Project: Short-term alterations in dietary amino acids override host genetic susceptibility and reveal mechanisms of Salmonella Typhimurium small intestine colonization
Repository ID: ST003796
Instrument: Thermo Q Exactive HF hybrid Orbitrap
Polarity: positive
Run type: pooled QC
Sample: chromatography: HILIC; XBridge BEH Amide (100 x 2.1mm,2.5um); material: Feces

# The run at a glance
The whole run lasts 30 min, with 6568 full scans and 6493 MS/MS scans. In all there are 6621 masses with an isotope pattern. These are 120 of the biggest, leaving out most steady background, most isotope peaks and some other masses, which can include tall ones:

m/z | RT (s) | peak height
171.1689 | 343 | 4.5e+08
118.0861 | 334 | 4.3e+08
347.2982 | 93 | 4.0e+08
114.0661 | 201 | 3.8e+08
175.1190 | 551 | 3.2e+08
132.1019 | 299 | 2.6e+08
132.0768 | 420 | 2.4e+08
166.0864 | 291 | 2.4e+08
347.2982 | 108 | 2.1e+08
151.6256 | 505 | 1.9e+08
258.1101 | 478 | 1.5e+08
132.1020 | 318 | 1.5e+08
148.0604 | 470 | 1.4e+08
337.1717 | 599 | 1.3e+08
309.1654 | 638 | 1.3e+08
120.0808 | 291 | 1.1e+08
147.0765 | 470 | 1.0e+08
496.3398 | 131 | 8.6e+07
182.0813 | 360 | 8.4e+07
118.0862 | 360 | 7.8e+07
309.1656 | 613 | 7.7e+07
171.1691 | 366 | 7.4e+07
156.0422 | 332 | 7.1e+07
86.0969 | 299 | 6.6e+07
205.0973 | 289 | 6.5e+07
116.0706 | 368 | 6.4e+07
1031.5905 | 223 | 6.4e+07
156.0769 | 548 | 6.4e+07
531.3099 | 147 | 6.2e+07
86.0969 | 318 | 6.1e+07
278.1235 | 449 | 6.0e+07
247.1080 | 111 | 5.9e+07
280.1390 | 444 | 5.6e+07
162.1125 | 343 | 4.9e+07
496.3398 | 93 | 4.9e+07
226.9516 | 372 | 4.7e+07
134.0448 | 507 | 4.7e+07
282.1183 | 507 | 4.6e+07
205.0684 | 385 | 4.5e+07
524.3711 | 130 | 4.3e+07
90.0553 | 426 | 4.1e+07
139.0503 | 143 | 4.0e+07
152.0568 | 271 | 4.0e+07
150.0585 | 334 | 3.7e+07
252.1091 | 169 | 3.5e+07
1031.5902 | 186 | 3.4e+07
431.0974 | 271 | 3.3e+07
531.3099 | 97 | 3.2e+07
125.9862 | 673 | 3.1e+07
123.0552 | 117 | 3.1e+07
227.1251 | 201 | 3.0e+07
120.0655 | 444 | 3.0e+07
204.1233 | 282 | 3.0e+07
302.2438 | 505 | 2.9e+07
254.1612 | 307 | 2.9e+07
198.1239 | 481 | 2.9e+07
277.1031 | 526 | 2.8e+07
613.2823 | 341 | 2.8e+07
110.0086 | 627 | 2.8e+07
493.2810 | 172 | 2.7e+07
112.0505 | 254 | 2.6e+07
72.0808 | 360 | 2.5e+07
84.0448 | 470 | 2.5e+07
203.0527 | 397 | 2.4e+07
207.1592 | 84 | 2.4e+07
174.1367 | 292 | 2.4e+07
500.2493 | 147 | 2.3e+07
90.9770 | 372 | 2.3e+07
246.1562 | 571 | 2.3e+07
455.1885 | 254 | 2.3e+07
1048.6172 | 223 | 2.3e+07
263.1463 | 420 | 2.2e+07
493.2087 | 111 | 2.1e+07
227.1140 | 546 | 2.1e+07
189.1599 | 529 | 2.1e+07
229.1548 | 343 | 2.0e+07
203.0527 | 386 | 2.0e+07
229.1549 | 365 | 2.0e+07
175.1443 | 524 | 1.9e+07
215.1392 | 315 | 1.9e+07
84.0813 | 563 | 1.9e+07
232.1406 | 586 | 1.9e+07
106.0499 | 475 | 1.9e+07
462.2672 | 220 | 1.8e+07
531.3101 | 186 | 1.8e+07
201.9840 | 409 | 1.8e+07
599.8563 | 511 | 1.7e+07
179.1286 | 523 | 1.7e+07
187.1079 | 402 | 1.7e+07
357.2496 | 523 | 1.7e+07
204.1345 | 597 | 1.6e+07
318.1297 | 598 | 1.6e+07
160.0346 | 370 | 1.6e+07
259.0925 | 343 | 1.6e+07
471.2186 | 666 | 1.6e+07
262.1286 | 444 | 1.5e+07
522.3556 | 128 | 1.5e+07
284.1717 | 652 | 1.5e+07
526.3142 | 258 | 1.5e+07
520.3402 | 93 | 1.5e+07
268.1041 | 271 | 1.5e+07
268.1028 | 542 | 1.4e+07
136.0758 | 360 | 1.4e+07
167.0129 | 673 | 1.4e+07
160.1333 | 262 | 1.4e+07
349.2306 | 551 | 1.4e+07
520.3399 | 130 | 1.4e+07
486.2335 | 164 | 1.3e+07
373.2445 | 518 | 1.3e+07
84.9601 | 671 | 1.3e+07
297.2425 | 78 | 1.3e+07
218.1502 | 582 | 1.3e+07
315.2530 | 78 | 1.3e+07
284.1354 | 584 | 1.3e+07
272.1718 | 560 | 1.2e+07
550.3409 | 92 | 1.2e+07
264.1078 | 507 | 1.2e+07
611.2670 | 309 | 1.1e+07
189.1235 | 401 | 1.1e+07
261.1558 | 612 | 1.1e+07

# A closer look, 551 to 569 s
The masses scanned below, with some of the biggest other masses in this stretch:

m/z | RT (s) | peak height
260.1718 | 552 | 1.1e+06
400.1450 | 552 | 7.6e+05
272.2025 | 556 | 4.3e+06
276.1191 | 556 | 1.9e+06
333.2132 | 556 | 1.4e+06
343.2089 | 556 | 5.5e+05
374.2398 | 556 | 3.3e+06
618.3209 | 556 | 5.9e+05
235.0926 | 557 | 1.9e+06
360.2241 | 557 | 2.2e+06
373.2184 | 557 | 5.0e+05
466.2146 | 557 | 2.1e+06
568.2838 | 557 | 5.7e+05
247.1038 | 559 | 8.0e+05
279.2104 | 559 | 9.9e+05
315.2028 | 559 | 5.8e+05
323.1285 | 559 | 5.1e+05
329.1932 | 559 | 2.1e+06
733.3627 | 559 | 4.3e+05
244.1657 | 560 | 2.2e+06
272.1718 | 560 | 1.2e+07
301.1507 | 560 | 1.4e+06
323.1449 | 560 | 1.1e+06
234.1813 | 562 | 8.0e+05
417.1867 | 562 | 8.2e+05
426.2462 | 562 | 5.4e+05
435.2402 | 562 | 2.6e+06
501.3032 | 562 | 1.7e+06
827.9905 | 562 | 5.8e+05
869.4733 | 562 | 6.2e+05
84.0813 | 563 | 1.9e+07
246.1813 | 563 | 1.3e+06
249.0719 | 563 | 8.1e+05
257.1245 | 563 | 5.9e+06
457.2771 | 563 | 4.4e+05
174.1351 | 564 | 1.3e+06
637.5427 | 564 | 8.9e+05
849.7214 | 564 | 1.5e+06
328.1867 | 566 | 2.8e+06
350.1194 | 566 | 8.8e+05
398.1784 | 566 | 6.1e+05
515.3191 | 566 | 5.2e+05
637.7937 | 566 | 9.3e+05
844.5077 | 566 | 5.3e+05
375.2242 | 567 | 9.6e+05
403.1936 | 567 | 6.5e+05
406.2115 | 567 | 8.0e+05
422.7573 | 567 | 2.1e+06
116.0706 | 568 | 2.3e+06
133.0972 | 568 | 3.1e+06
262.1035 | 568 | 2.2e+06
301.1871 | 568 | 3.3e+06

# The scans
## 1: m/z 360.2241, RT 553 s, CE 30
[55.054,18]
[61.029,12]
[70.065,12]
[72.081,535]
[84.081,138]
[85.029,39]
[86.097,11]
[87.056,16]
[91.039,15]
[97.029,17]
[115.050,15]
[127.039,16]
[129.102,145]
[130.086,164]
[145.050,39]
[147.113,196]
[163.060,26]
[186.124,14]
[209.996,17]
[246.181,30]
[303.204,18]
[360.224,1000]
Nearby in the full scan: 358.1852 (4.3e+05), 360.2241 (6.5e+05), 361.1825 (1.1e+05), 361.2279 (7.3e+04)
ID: Ion C15H30N5O5+, likely [M+H]+ of C15H29N5O5; structure open. Class: Polypeptides.
Structure candidates for C15H29N5O5 [M+H]+, most likely first: CC(C)C(NC(=O)CNC(=O)CN)C(=O)NC(CCCCN)C(=O)O (in silico): 0.18; none of these: 0.82
Fragment ions: 360.224 C15H30N5O5+ precursor; 246.181 C11H24N3O3+ (loss of C4H6N2O2); 163.060 C6H11O5+ (loss of C9H19N5); 147.113 C6H15N2O2+; 145.050 C6H9O4+; 130.086 C6H12NO2+; 129.102 C6H13N2O+; 85.029 C4H5O2+; 84.081 C5H10N+; 72.081 C4H10N+

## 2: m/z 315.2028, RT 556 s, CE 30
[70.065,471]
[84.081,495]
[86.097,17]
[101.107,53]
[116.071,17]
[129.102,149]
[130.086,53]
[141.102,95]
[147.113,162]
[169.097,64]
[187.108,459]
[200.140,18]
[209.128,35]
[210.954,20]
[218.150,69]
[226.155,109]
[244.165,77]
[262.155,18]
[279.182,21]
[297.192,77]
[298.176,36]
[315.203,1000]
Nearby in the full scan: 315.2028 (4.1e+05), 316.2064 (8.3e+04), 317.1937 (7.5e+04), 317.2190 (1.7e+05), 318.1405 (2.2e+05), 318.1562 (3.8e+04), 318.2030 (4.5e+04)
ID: C14H26N4O4, seen as [M+H]+. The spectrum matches alanylprolyllysine, CC(N)C(=O)N1CCCC1C(=O)NC(CCCCN)C(=O)O (MSI level 2). (Organic Polymers / Polypeptides).
Fragment ions: 315.203 C14H27N4O4+ precursor; 298.176 C14H24N3O4+ (loss of NH3); 297.192 C14H25N4O3+ (loss of H2O); 279.182 C14H23N4O2+ (loss of 2 H2O); 244.165 C11H22N3O3+ (*N1CCCC1C(=O)NC(CCCCN)C(=O)O); 226.155 C11H20N3O2+ (loss of C3H7NO2); 209.128 C11H17N2O2+ (loss of C3H10N2O2); 187.108 C8H15N2O3+ (loss of C6H12N2O); 169.097 C8H13N2O2+ (*C(=O)C1CCCN1C(=O)C(C)N); 147.113 C6H15N2O2+ (*NC(CCCCN)C(=O)O); 141.102 C7H13N2O+ (*C1CCCN1C(=O)C(C)N); 130.086 C6H12NO2+ (*C(CCCCN)C(=O)O); 129.102 C6H13N2O+ (loss of C8H14N2O3); 116.071 C5H10NO2+ (loss of C9H17N3O2); 101.107 C5H13N2+; 84.081 C5H10N+; 70.065 C4H8N+ pyrrolinium (proline/pyrrolidine immonium)

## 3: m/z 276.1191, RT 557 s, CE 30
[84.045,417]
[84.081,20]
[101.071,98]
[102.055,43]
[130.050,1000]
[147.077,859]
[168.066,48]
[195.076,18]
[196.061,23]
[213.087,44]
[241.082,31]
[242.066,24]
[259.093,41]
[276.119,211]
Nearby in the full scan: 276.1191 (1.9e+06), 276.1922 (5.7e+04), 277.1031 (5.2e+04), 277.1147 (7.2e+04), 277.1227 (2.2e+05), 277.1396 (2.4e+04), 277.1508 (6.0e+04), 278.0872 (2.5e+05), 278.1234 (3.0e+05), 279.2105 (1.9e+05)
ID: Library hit: gamma-Glutamylglutamine; C10H17N3O6; [M+H]+; N=C(O)CCC(N=C(O)CCC(N)C(=O)O)C(=O)O. Could also be Glu-Gln (NC(=O)CCC(NC(=O)C(N)CCC(=O)O)C(=O)O). (Organic acids and derivatives / Carboxylic acids and derivatives).
Fragment ions: 276.119 C10H18N3O6+ precursor; 259.093 C10H15N2O6+ (loss of NH3); 241.082 C10H13N2O5+ (loss of H2O + NH3); 213.087 C9H13N2O4+ (loss of CH5NO2); 196.061 C9H10NO4+; 195.076 C9H11N2O3+; 168.066 C8H10NO3+ (loss of C2H8N2O3); 147.077 C5H11N2O3+ (loss of C5H7NO3); 130.050 C5H8NO3+ (loss of C5H10N2O3); 102.055 C4H8NO2+ (loss of C6H10N2O4); 101.071 C4H9N2O+ (loss of C6H9NO5); 84.045 C4H6NO+ (loss of C6H12N2O5)

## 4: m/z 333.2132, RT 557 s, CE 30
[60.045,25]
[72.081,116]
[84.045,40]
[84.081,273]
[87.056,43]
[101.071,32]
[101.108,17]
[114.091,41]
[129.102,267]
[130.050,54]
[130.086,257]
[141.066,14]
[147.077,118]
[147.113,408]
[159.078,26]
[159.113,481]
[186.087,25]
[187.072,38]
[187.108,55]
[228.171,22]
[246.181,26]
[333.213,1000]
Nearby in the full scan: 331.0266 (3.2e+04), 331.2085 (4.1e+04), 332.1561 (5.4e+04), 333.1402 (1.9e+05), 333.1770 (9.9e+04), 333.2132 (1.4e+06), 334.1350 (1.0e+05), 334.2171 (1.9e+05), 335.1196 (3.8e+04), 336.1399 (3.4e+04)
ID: Ion C14H29N4O5+, likely [M+H]+ of C14H28N4O5; structure open. Class: Polypeptides.
Structure candidates for C14H28N4O5 [M+H]+, most likely first: serylvalyllysine, CC(C)C(NC(=O)C(N)CO)C(=O)NC(CCCCN)C(=O)O: 0.45; none of these: 0.55
Fragment ions: 333.213 C14H29N4O5+ precursor; 246.181 C11H24N3O3+ (loss of C3H5NO2); 228.171 C11H22N3O2+ (loss of C3H7NO3); 187.108 C8H15N2O3+ (loss of C6H14N2O2); 187.072 C7H11N2O4+ (loss of C7H18N2O); 186.087 C7H12N3O3+ (loss of C7H17NO2); 159.113 C7H15N2O2+ (loss of C7H14N2O3); 147.113 C6H15N2O2+ (loss of C8H14N2O3); 147.077 C5H11N2O3+ (loss of C9H18N2O2); 130.086 C6H12NO2+; 130.050 C5H8NO3+; 129.102 C6H13N2O+; 114.091 C6H12NO+; 101.071 C4H9N2O+; 87.056 C3H7N2O+; 84.081 C5H10N+; 84.045 C4H6NO+; 72.081 C4H10N+; 60.045 C2H6NO+

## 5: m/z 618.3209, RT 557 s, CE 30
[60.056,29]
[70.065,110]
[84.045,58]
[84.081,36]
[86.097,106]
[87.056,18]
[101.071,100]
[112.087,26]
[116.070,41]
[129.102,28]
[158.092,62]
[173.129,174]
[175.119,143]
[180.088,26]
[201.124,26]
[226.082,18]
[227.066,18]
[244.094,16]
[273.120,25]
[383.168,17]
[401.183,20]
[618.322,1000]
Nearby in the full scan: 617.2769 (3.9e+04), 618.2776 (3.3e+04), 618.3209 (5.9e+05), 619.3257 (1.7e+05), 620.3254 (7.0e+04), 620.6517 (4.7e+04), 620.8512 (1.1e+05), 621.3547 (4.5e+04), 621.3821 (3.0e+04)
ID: Best ion formula, uncertain: C24H44N9O10+. Another ion of the same compound would help confirm this.
Fragment ions: 618.322 C24H44N9O10+ precursor; 383.168 C15H23N6O6+; 244.094 C10H10N7O+; 227.066 C9H11N2O5+; 226.082 C9H12N3O4+; 201.124 C9H17N2O3+; 180.088 C7H10N5O+; 175.119 C6H15N4O2+; 173.129 C8H17N2O2+; 158.092 C6H12N3O2+; 129.102 C6H13N2O+; 116.070 C5H10NO2+; 112.087 C5H10N3+; 101.071 C4H9N2O+; 87.056 C3H7N2O+; 86.097 C5H12N+; 84.081 C5H10N+; 84.045 C4H6NO+; 70.065 C4H8N+

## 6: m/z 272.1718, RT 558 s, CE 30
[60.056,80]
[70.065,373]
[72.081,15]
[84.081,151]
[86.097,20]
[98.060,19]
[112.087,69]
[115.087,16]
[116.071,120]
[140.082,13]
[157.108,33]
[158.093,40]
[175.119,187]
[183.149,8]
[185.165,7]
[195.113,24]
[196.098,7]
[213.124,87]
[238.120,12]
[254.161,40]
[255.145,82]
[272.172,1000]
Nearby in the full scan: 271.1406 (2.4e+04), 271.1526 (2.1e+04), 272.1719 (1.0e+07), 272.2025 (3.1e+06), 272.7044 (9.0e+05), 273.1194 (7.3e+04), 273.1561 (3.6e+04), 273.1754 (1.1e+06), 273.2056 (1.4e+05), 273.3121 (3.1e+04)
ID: Ion C11H22N5O3+, likely [M+H]+ of C11H21N5O3; structure open. Class: Carboxylic acids and derivatives.
Structure candidates for C11H21N5O3 [M+H]+, most likely first: NC(N)=NCCCC(N)C(=O)N1CCCC1C(=O)O: 0.40; Prolylarginine, N=C(N)NCCCC(NC(=O)C1CCCN1)C(=O)O: 0.07; none of these: 0.53
Fragment ions: 272.172 C11H22N5O3+ precursor; 255.145 C11H19N4O3+ (loss of NH3); 254.161 C11H20N5O2+ (loss of H2O); 213.124 C10H17N2O3+ (loss of CH5N3); 195.113 C10H15N2O2+ (loss of CH7N3O); 175.119 C6H15N4O2+ (loss of C5H7NO); 158.093 C6H12N3O2+ (loss of C5H10N2O); 157.108 C6H13N4O+ (loss of C5H9NO2); 116.071 C5H10NO2+ (loss of C6H12N4O); 115.087 C5H11N2O+ (loss of C6H11N3O2); 112.087 C5H10N3+ (loss of C6H12N2O3); 98.060 C5H8NO+ (loss of C6H14N4O2); 86.097 C5H12N+ (loss of C6H10N4O3); 84.081 C5H10N+ (loss of C6H12N4O3); 70.065 C4H8N+

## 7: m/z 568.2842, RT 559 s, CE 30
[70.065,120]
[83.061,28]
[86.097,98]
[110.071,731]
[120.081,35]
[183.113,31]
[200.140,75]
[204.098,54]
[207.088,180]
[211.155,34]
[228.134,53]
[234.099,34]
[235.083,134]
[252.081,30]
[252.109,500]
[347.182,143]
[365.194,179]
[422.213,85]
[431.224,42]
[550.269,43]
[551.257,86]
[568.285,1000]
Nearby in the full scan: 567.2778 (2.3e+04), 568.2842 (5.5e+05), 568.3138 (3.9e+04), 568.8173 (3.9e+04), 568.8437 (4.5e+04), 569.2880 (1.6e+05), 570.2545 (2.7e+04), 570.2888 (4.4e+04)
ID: Ion C23H38N9O8+, likely [M+H]+ of C23H37N9O8; structure open. Class: Polypeptides.
Fragment ions: 568.285 C23H38N9O8+ precursor; 551.257 C23H35N8O8+ (loss of NH3); 431.224 C17H31N6O7+ (loss of C6H7N3O); 422.213 C15H30N6O8+•; 365.194 C16H25N6O4+; 252.109 C10H14N5O3+; 235.083 C10H11N4O3+; 234.099 C10H12N5O2+; 228.134 C10H18N3O3+; 211.155 C10H19N4O+; 207.088 C9H11N4O2+; 204.098 C7H14N3O4+; 200.140 C9H18N3O2+; 183.113 C9H15N2O2+; 120.081 C8H10N+; 110.071 C5H8N3+; 86.097 C5H12N+; 70.065 C4H8N+

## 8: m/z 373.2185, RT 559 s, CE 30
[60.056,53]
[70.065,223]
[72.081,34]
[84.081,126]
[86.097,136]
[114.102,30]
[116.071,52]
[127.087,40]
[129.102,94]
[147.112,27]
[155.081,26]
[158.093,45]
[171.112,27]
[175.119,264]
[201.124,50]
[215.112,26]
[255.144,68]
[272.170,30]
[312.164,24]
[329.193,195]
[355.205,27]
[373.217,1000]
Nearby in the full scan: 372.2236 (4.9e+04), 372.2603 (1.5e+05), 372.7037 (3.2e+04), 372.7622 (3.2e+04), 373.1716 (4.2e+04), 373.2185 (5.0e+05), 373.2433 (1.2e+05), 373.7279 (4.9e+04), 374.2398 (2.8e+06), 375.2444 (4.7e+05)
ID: Formula candidates: C15H29N6O5+ 0.61. The first would be C15H28N6O5 as [M+H]+. Assuming C15H29N6O5+: fragment formulas: 329.193 C13H25N6O4+, 255.144 C11H19N4O3+, 201.124 C9H17N2O3+, 175.119 C6H15N4O2+, 171.112 C8H15N2O2+, 158.093 C6H12N3O2+, 155.081 C7H11N2O2+, 147.112 C6H15N2O2+, 129.102 C6H13N2O+, 127.087 C6H11N2O+, 116.071 C5H10NO2+, 114.102 C5H12N3+, 86.097 C5H12N+, 84.081 C5H10N+, 72.081 C4H10N+, 70.065 C4H8N+.

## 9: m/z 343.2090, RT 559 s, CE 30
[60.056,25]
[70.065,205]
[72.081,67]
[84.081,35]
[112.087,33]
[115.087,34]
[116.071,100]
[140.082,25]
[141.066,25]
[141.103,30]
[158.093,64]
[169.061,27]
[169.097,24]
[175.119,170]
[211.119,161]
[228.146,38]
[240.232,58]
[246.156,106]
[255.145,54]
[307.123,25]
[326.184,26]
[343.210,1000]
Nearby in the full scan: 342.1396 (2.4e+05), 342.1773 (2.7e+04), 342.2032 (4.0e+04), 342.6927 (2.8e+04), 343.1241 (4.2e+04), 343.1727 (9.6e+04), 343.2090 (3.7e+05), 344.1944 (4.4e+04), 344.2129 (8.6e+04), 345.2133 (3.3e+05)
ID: Ion C14H27N6O4+, likely [M+H]+ of C14H26N6O4; structure open. Class: Polypeptides.
Structure candidates for C14H26N6O4 [M+H]+, most likely first: Ala-Arg-Pro, CC(N)C(=O)NC(CCCN=C(N)N)C(=O)N1CCCC1C(=O)O: 0.44; none of these: 0.56
Fragment ions: 343.210 C14H27N6O4+ precursor; 255.145 C11H19N4O3+ (loss of C3H8N2O); 246.156 C9H20N5O3+ (loss of C5H7NO); 228.146 C9H18N5O2+ (loss of C5H9NO2); 211.119 C9H15N4O2+ (loss of C5H12N2O2); 175.119 C6H15N4O2+ (loss of C8H12N2O2); 169.097 C8H13N2O2+ (loss of C6H14N4O2); 169.061 C7H9N2O3+ (loss of C7H18N4O); 158.093 C6H12N3O2+ (loss of C8H15N3O2); 141.103 C7H13N2O+; 141.066 C6H9N2O2+; 140.082 C6H10N3O+; 116.071 C5H10NO2+; 115.087 C5H11N2O+; 112.087 C5H10N3+; 84.081 C5H10N+; 72.081 C4H10N+; 70.065 C4H8N+

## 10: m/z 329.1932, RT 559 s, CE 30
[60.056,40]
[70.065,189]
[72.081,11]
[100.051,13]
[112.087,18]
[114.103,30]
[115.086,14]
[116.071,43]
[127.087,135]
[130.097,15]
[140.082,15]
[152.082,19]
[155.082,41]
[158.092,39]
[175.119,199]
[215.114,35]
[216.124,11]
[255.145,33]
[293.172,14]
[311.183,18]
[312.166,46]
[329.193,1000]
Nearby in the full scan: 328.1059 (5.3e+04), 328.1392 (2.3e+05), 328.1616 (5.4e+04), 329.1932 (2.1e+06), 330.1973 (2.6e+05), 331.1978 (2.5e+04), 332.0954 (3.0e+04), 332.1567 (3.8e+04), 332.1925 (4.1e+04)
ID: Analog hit: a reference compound | CCC(C)C(N)C(=O)N1CCCC1C(=O)NC(CCCN=C(N)N)C(=O)O | [M+H]+ | delta -56.0626 | -C4H8. Likely C13H24N6O4, observed as [M+H]+. The link is tentative.
Fragment ions: 329.193 C13H25N6O4+ precursor; 312.166 C13H22N5O4+ (loss of NH3); 311.183 C13H23N6O3+ (loss of H2O); 293.172 C13H21N6O2+ (loss of 2 H2O); 255.145 C11H19N4O3+ (loss of C2H6N2O); 175.119 C6H15N4O2+ (loss of C7H10N2O2); 158.092 C6H12N3O2+ (loss of C7H13N3O2); 155.082 C7H11N2O2+ (loss of C6H14N4O2); 140.082 C6H10N3O+ (loss of C7H15N3O3); 130.097 C5H12N3O+ (loss of C8H13N3O3); 127.087 C6H11N2O+; 116.071 C5H10NO2+; 115.086 C5H11N2O+; 114.103 C5H12N3+; 112.087 C5H10N3+; 72.081 C4H10N+; 70.065 C4H8N+

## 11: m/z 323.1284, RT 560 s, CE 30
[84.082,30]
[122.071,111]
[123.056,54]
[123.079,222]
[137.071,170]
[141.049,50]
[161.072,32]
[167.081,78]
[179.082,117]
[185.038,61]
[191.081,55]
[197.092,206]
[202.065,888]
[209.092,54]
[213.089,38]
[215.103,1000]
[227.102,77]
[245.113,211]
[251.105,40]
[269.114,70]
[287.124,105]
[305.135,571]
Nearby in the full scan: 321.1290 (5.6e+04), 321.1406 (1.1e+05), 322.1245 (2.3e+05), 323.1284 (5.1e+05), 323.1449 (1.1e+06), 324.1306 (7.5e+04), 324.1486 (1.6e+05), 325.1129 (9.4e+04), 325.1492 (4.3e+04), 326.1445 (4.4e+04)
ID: Low-mass fragments fit 167.081 C8H11N2O2+, 137.071 C7H9N2O+, 123.056 C6H7N2O+, 122.071 C6H8N3+. The spectrum may be mixed.

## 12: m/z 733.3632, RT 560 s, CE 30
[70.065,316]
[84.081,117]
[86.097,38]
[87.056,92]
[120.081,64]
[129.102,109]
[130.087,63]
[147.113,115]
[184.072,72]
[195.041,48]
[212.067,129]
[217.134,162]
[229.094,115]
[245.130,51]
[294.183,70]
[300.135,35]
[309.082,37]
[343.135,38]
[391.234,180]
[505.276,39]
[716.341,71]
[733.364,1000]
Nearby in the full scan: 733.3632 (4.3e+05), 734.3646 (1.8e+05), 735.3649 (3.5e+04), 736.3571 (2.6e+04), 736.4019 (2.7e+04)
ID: Low-mass fragments fit 147.113 C6H15N2O2+, 130.087 C6H12NO2+, 129.102 C6H13N2O+, 120.081 C8H10N+, 87.056 C3H7N2O+, 86.097 C5H12N+, 70.065 C4H8N+. Commonly read as 120.081 (phenylalanine immonium), 70.065 (proline immonium), though other structures fit.

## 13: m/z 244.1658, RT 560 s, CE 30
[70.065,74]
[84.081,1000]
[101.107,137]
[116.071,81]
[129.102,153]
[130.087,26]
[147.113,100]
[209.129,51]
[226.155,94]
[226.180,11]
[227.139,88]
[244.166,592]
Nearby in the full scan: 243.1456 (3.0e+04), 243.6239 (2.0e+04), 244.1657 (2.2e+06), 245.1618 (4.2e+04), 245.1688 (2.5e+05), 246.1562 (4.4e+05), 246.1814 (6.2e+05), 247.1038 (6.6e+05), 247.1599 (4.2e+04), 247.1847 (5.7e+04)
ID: Formula C11H21N3O3, ion [M+H]+. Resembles Lysylproline (NCCCCC(N)C(=O)N1CCCC1C(=O)O) but not peak for peak; possibly an isomer. Compound class: Carboxylic acids and derivatives.
Fragment ions: 244.166 C11H22N3O3+ precursor; 227.139 C11H19N2O3+ (loss of NH3); 226.155 C11H20N3O2+ (loss of H2O); 209.129 C11H17N2O2+ (loss of H2O + NH3); 147.113 C6H15N2O2+ (loss of C5H7NO); 130.087 C6H12NO2+ (loss of C5H10N2O); 129.102 C6H13N2O+ (loss of C5H9NO2); 116.071 C5H10NO2+ (loss of C6H12N2O); 101.107 C5H13N2+ (loss of C6H9NO3); 84.081 C5H10N+ (loss of C6H12N2O3); 70.065 C4H8N+ (loss of C7H14N2O3)

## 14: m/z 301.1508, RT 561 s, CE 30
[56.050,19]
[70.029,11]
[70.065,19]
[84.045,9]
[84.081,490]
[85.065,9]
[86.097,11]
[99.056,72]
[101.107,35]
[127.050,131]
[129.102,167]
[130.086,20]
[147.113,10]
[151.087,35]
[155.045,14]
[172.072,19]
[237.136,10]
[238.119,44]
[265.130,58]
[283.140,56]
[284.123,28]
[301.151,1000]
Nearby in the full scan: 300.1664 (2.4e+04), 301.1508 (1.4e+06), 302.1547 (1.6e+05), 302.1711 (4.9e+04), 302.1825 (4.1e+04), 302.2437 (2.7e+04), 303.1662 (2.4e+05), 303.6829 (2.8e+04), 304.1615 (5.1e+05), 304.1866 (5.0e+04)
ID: Ion C12H21N4O5+, likely [M+H]+ of C12H20N4O5; structure open. Class: Carboxylic acids and derivatives.
Fragment ions: 301.151 C12H21N4O5+ precursor; 283.140 C12H19N4O4+ (loss of H2O); 265.130 C12H17N4O3+ (loss of 2 H2O); 238.119 C11H16N3O3+ (loss of CH5NO2); 151.087 C8H11N2O+ (loss of C4H10N2O4); 130.086 C6H12NO2+ (loss of C6H9N3O3); 129.102 C6H13N2O+ (loss of C6H8N2O4); 127.050 C5H7N2O2+ (loss of C7H14N2O3); 101.107 C5H13N2+; 99.056 C4H7N2O+; 84.081 C5H10N+

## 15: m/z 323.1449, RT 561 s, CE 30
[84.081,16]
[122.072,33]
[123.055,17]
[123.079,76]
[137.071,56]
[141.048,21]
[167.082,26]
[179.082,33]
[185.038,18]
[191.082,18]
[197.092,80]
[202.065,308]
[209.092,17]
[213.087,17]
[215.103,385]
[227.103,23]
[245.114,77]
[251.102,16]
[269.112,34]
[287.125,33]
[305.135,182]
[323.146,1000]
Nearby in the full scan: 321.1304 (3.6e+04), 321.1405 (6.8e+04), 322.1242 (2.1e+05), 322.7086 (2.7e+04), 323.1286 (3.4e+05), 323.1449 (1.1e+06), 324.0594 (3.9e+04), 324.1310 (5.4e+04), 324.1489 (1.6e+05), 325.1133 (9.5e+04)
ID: Ion C12H23N2O8+, likely [M+H]+ of C12H22N2O8; structure open.
Fragment ions: 323.146 C12H23N2O8+ precursor; 305.135 C12H21N2O7+ (loss of H2O); 287.125 C12H19N2O6+ (loss of 2 H2O); 245.114 C10H17N2O5+ (loss of C2H6O3); 227.103 C10H15N2O4+; 215.103 C9H15N2O4+ (loss of C3H8O4); 213.087 C9H13N2O4+; 209.092 C10H13N2O3+; 197.092 C9H13N2O3+; 191.082 C10H11N2O2+; 179.082 C9H11N2O2+; 167.082 C8H11N2O2+; 137.071 C7H9N2O+; 123.055 C6H7N2O+; 84.081 C5H10N+

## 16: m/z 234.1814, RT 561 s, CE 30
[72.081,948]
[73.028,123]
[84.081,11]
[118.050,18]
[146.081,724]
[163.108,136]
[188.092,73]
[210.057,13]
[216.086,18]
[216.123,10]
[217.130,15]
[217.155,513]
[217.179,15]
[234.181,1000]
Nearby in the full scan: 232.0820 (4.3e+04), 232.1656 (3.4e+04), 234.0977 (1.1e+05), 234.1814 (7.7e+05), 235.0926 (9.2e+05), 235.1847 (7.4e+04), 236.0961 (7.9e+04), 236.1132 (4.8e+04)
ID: Ion C10H24N3O3+, likely [M+H]+ of C10H23N3O3; structure open.
Structure candidates for C10H23N3O3 [M+H]+, most likely first: NCCCCNCCCNC(=O)C(O)CO (in silico): 0.17; NCCCNCCCCNC(=O)C(O)CO (in silico): 0.05; none of these: 0.78
Fragment ions: 234.181 C10H24N3O3+ precursor; 217.155 C10H21N2O3+ (loss of NH3); 163.108 C6H15N2O3+ (loss of C4H9N); 146.081 C6H12NO3+ (loss of C4H12N2); 73.028 C3H5O2+ (loss of C7H19N3O); 72.081 C4H10N+ (loss of C6H14N2O3)

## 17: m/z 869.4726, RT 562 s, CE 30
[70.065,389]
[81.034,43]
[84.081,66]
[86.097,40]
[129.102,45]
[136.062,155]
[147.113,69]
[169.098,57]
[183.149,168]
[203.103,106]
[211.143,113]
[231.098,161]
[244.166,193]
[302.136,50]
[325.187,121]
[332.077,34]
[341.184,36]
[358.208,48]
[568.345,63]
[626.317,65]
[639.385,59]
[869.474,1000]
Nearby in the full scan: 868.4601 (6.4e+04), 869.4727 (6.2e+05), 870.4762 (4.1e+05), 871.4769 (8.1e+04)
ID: Ion C38H65N10O13+, likely [M+H]+ of C38H64N10O13; structure open. Class: Polypeptides.
Structure candidates for C38H64N10O13 [M+H]+, most likely first: CC(C)CC(NC(=O)C1CCCN1C(=O)C(C)NC(=O)C(CCC(=O)O)NC(=O)C(N)C(C)O)C(=O)NC(CC(N)=O)C(=O)N1CCCC1C(=O)NC(CCCCN)C(=O)O: 0.35; CCC(C)C(NC(=O)C1CCCN1C(=O)C(C)NC(=O)C(CCC(=O)O)NC(=O)C(N)C(C)O)C(=O)NC(CC(N)=O)C(=O)N1CCCC1C(=O)NC(CCCCN)C(=O)O (in silico): 0.03; none of these: 0.62
Fragment ions: 869.474 C38H65N10O13+ precursor; 626.317 C31H48NO12+; 341.184 C16H21N8O+; 332.077 C16H14NO7+; 325.187 C15H25N4O4+; 244.166 C11H22N3O3+; 231.098 C9H15N2O5+; 211.143 C9H17N5O+•; 203.103 C8H15N2O4+; 183.149 C10H19N2O+; 169.098 C8H13N2O2+; 147.113 C6H15N2O2+; 136.062 C5H6N5+; 129.102 C6H13N2O+; 86.097 C5H12N+; 84.081 C5H10N+; 81.034 C5H5O+; 70.065 C4H8N+

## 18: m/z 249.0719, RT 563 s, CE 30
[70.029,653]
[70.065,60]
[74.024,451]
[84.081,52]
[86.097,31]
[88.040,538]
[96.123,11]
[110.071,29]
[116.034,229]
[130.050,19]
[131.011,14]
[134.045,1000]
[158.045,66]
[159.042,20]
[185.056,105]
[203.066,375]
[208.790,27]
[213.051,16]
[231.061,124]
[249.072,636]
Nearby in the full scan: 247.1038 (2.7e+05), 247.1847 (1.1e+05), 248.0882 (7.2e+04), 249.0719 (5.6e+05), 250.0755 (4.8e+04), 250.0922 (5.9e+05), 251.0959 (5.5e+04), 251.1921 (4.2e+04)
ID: Formula C8H12N2O7, ion [M+H]+. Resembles Aspartyl-Aspartate (NC(CC(=O)O)C(=O)NC(CC(=O)O)C(=O)O) but not peak for peak; possibly an isomer. Belongs to Organic acids and derivatives / Carboxylic acids and derivatives.
Fragment ions: 249.072 C8H13N2O7+ precursor; 231.061 C8H11N2O6+ (loss of H2O); 203.066 C7H11N2O5+ (loss of CH2O2); 185.056 C7H9N2O4+ (loss of CH2O2 + H2O); 158.045 C6H8NO4+ (loss of C2H5NO3); 134.045 C4H8NO4+ (loss of C4H5NO3); 130.050 C5H8NO3+ (loss of C3H5NO4); 116.034 C4H6NO3+ (loss of C4H7NO4); 88.040 C3H6NO2+ (loss of C5H7NO5); 84.081 C5H10N+ (loss of C3H3NO7); 74.024 C2H4NO2+ (loss of C6H9NO5); 70.065 C4H8N+ (loss of C4H5NO7); 70.029 C3H4NO+ (loss of C5H9NO6)

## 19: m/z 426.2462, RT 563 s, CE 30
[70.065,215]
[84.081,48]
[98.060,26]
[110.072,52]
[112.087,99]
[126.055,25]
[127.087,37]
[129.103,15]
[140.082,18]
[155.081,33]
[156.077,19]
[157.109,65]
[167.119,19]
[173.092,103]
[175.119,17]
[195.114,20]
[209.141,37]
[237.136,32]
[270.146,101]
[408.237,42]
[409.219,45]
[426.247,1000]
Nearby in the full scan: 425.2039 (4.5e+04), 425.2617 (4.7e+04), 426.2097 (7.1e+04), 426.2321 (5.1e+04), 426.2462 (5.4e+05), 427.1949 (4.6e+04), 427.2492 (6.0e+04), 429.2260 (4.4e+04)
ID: Ion C18H32N7O5+, likely [M+H]+ of C18H31N7O5; structure open. Class: Polypeptides.
Fragment ions: 426.247 C18H32N7O5+ precursor; 409.219 C18H29N6O5+ (loss of NH3); 270.146 C12H20N3O4+ (loss of C6H12N4O); 209.141 C10H17N4O+; 195.114 C10H15N2O2+; 175.119 C6H15N4O2+; 173.092 C7H13N2O3+; 167.119 C9H15N2O+; 157.109 C6H13N4O+; 156.077 C6H10N3O2+; 155.081 C7H11N2O2+; 140.082 C6H10N3O+; 129.103 C6H13N2O+; 127.087 C6H11N2O+; 126.055 C6H8NO2+; 112.087 C5H10N3+; 110.072 C5H8N3+; 98.060 C5H8NO+; 84.081 C5H10N+; 70.065 C4H8N+

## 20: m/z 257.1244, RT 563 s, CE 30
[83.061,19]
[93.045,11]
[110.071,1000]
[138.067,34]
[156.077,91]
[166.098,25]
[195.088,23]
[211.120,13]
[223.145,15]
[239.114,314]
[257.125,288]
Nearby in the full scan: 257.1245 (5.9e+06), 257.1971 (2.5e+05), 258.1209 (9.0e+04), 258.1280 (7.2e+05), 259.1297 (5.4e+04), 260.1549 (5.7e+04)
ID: Ion C10H17N4O4+, likely [M+H]+ of C10H16N4O4; structure open. Class: Carboxylic acids and derivatives.
Structure candidates for C10H16N4O4 [M+H]+, most likely first: Histidylthreonine, CC(O)C(NC(=O)C(N)Cc1c[nH]cn1)C(=O)O: 0.42; Thr-His, CC(O)C(N)C(=O)NC(Cc1cnc[nH]1)C(=O)O: 0.07; none of these: 0.51
Fragment ions: 257.125 C10H17N4O4+ precursor; 239.114 C10H15N4O3+ (loss of H2O); 156.077 C6H10N3O2+ (loss of C4H7NO2); 110.071 C5H8N3+ (loss of C5H9NO4)

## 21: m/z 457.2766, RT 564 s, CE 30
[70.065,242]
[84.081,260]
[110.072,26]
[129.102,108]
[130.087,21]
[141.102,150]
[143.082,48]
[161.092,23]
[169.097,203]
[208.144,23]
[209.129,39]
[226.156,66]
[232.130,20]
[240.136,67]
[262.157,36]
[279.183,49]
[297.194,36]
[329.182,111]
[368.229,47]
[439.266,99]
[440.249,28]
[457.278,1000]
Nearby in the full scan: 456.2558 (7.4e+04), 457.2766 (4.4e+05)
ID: Precursor loses H2O to 439.266. Low-mass fragments fit 169.097 C8H13N2O2+, 161.092 C6H13N2O3+, 143.082 C6H11N2O2+, 141.102 C7H13N2O+, 129.102 C6H13N2O+, 110.072 C5H8N3+, 84.081 C5H10N+, 70.065 C4H8N+. Commonly read as 84.081 (lysine or pipecolate immonium), 70.065 (proline immonium), though other structures fit. Formula candidates: C20H37N6O6+ 0.39.

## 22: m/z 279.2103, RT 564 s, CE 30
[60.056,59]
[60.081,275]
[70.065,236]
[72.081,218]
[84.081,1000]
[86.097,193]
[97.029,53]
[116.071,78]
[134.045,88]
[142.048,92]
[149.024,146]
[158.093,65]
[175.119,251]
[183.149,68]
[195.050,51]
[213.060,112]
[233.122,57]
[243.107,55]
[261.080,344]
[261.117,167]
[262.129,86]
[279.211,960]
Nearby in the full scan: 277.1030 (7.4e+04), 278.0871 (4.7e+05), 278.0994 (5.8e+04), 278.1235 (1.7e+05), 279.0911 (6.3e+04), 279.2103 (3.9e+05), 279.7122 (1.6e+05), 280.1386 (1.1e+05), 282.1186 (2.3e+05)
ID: Low-mass fragments fit 86.097 C5H12N+, 72.081 C4H10N+, 70.065 C4H8N+, 60.081 C3H10N+. Commonly read as 86.097 (leucine or isoleucine immonium), 70.065 (proline immonium), though other structures fit.

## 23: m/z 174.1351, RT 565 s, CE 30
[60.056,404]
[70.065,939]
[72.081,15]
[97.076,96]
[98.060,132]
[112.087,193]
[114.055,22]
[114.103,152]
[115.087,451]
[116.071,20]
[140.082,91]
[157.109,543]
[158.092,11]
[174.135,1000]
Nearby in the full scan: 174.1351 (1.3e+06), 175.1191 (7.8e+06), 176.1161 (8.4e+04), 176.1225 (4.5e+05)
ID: Level 3: related to the [M+H]+ ion of Arginine, N=C(N)NCCCC(N)C(=O)O, with +HN -O (-0.9840 Da). That gives C6H15N5O ([M+H]+). Probably O replaced by NH (such as acid to amide); the site is not known. The scaffold is a hypothesis.
Fragment ions: 174.135 C6H16N5O+ precursor; 157.109 C6H13N4O+ (loss of NH3); 115.087 C5H11N2O+ (loss of CH5N3); 114.103 C5H12N3+ (loss of CH4N2O); 112.087 C5H10N3+ (loss of CH6N2O); 97.076 C5H9N2+ (loss of CH7N3O); 72.081 C4H10N+ (loss of C2H6N4O); 70.065 C4H8N+ (loss of C2H8N4O)

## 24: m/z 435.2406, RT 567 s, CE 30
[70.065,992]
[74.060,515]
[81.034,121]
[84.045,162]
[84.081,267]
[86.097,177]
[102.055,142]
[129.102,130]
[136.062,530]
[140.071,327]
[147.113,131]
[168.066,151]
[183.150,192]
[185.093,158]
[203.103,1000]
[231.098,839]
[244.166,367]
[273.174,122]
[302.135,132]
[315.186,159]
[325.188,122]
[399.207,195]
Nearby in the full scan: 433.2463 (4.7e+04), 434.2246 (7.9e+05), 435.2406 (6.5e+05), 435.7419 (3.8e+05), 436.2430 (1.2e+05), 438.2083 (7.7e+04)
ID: Low-mass fragments fit 168.066 C8H10NO3+, 147.113 C6H15N2O2+, 140.071 C7H10NO2+, 136.062 C5H6N5+, 129.102 C6H13N2O+, 102.055 C4H8NO2+, 86.097 C5H12N+, 84.045 C4H6NO+, 74.060 C3H8NO+, 70.065 C4H8N+. Commonly read as 136.062 (protonated adenine), 86.097 (leucine or isoleucine immonium), 84.045 (glutamate or glutamine fragment), though other structures fit.

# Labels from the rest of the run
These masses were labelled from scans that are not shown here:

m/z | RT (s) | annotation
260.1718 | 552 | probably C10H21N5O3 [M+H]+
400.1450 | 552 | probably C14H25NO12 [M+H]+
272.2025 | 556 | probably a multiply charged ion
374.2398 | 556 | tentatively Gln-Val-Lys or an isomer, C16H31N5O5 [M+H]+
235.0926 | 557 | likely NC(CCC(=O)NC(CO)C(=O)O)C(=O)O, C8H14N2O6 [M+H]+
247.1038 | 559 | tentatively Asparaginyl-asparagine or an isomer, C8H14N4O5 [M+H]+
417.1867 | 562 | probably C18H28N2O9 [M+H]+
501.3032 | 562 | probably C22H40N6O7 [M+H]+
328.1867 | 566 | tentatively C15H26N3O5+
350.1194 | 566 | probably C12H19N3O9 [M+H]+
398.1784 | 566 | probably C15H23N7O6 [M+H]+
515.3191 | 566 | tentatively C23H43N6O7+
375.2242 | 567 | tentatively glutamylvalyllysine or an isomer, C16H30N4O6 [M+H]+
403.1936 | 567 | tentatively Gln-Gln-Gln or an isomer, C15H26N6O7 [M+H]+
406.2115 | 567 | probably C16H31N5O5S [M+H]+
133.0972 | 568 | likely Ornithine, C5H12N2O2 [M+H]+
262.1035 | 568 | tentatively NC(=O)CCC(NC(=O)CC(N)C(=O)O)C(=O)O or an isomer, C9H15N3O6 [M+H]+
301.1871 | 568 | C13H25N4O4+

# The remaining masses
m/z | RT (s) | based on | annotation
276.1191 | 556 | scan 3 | putatively gamma-Glutamylglutamine or an isomer, C10H17N3O6 [M+H]+
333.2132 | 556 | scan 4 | probably C14H28N4O5 [M+H]+
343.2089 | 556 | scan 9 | probably C14H26N6O4 [M+H]+
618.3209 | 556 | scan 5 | tentatively C24H44N9O10+
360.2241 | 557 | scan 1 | probably C15H29N5O5 [M+H]+
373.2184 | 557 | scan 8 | unknown
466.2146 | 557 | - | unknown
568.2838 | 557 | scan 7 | probably C23H37N9O8 [M+H]+
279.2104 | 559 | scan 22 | unknown
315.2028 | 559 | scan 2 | putatively alanylprolyllysine, C14H26N4O4 [M+H]+
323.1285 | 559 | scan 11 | unknown
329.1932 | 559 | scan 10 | probably C13H24N6O4 [M+H]+
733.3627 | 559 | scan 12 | unknown
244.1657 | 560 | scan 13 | tentatively Lysylproline or an isomer, C11H21N3O3 [M+H]+
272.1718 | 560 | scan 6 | probably C11H21N5O3 [M+H]+
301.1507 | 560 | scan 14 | probably C12H20N4O5 [M+H]+
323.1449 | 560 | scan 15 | probably C12H22N2O8 [M+H]+
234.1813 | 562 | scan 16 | probably C10H23N3O3 [M+H]+
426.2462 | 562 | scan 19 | probably C18H31N7O5 [M+H]+
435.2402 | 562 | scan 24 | unknown
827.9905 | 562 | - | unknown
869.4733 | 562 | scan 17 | probably C38H64N10O13 [M+H]+
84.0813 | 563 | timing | probably an in-source fragment of the molecule that gives 272.1718 (C11H21N5O3)
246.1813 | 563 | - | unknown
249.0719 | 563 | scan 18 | tentatively Aspartyl-Aspartate or an isomer, C8H12N2O7 [M+H]+
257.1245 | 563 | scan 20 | probably C10H16N4O4 [M+H]+
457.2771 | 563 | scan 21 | unknown
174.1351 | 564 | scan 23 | probably C6H15N5O [M+H]+
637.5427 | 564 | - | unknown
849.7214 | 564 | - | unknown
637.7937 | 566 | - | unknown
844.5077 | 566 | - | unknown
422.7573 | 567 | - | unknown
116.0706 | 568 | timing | probably [M+H-NH3]+ of the molecule that gives 133.0972 (likely Ornithine)

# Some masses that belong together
- At 560 s, 2 masses probably come from one molecule, C11H21N5O3: 272.1718 [M+H]+ and 84.0813 fragment.
- At 568 s, 2 masses probably come from one molecule, likely Ornithine (C5H12N2O2): 133.0972 [M+H]+ and 116.0706 [M+H-NH3]+.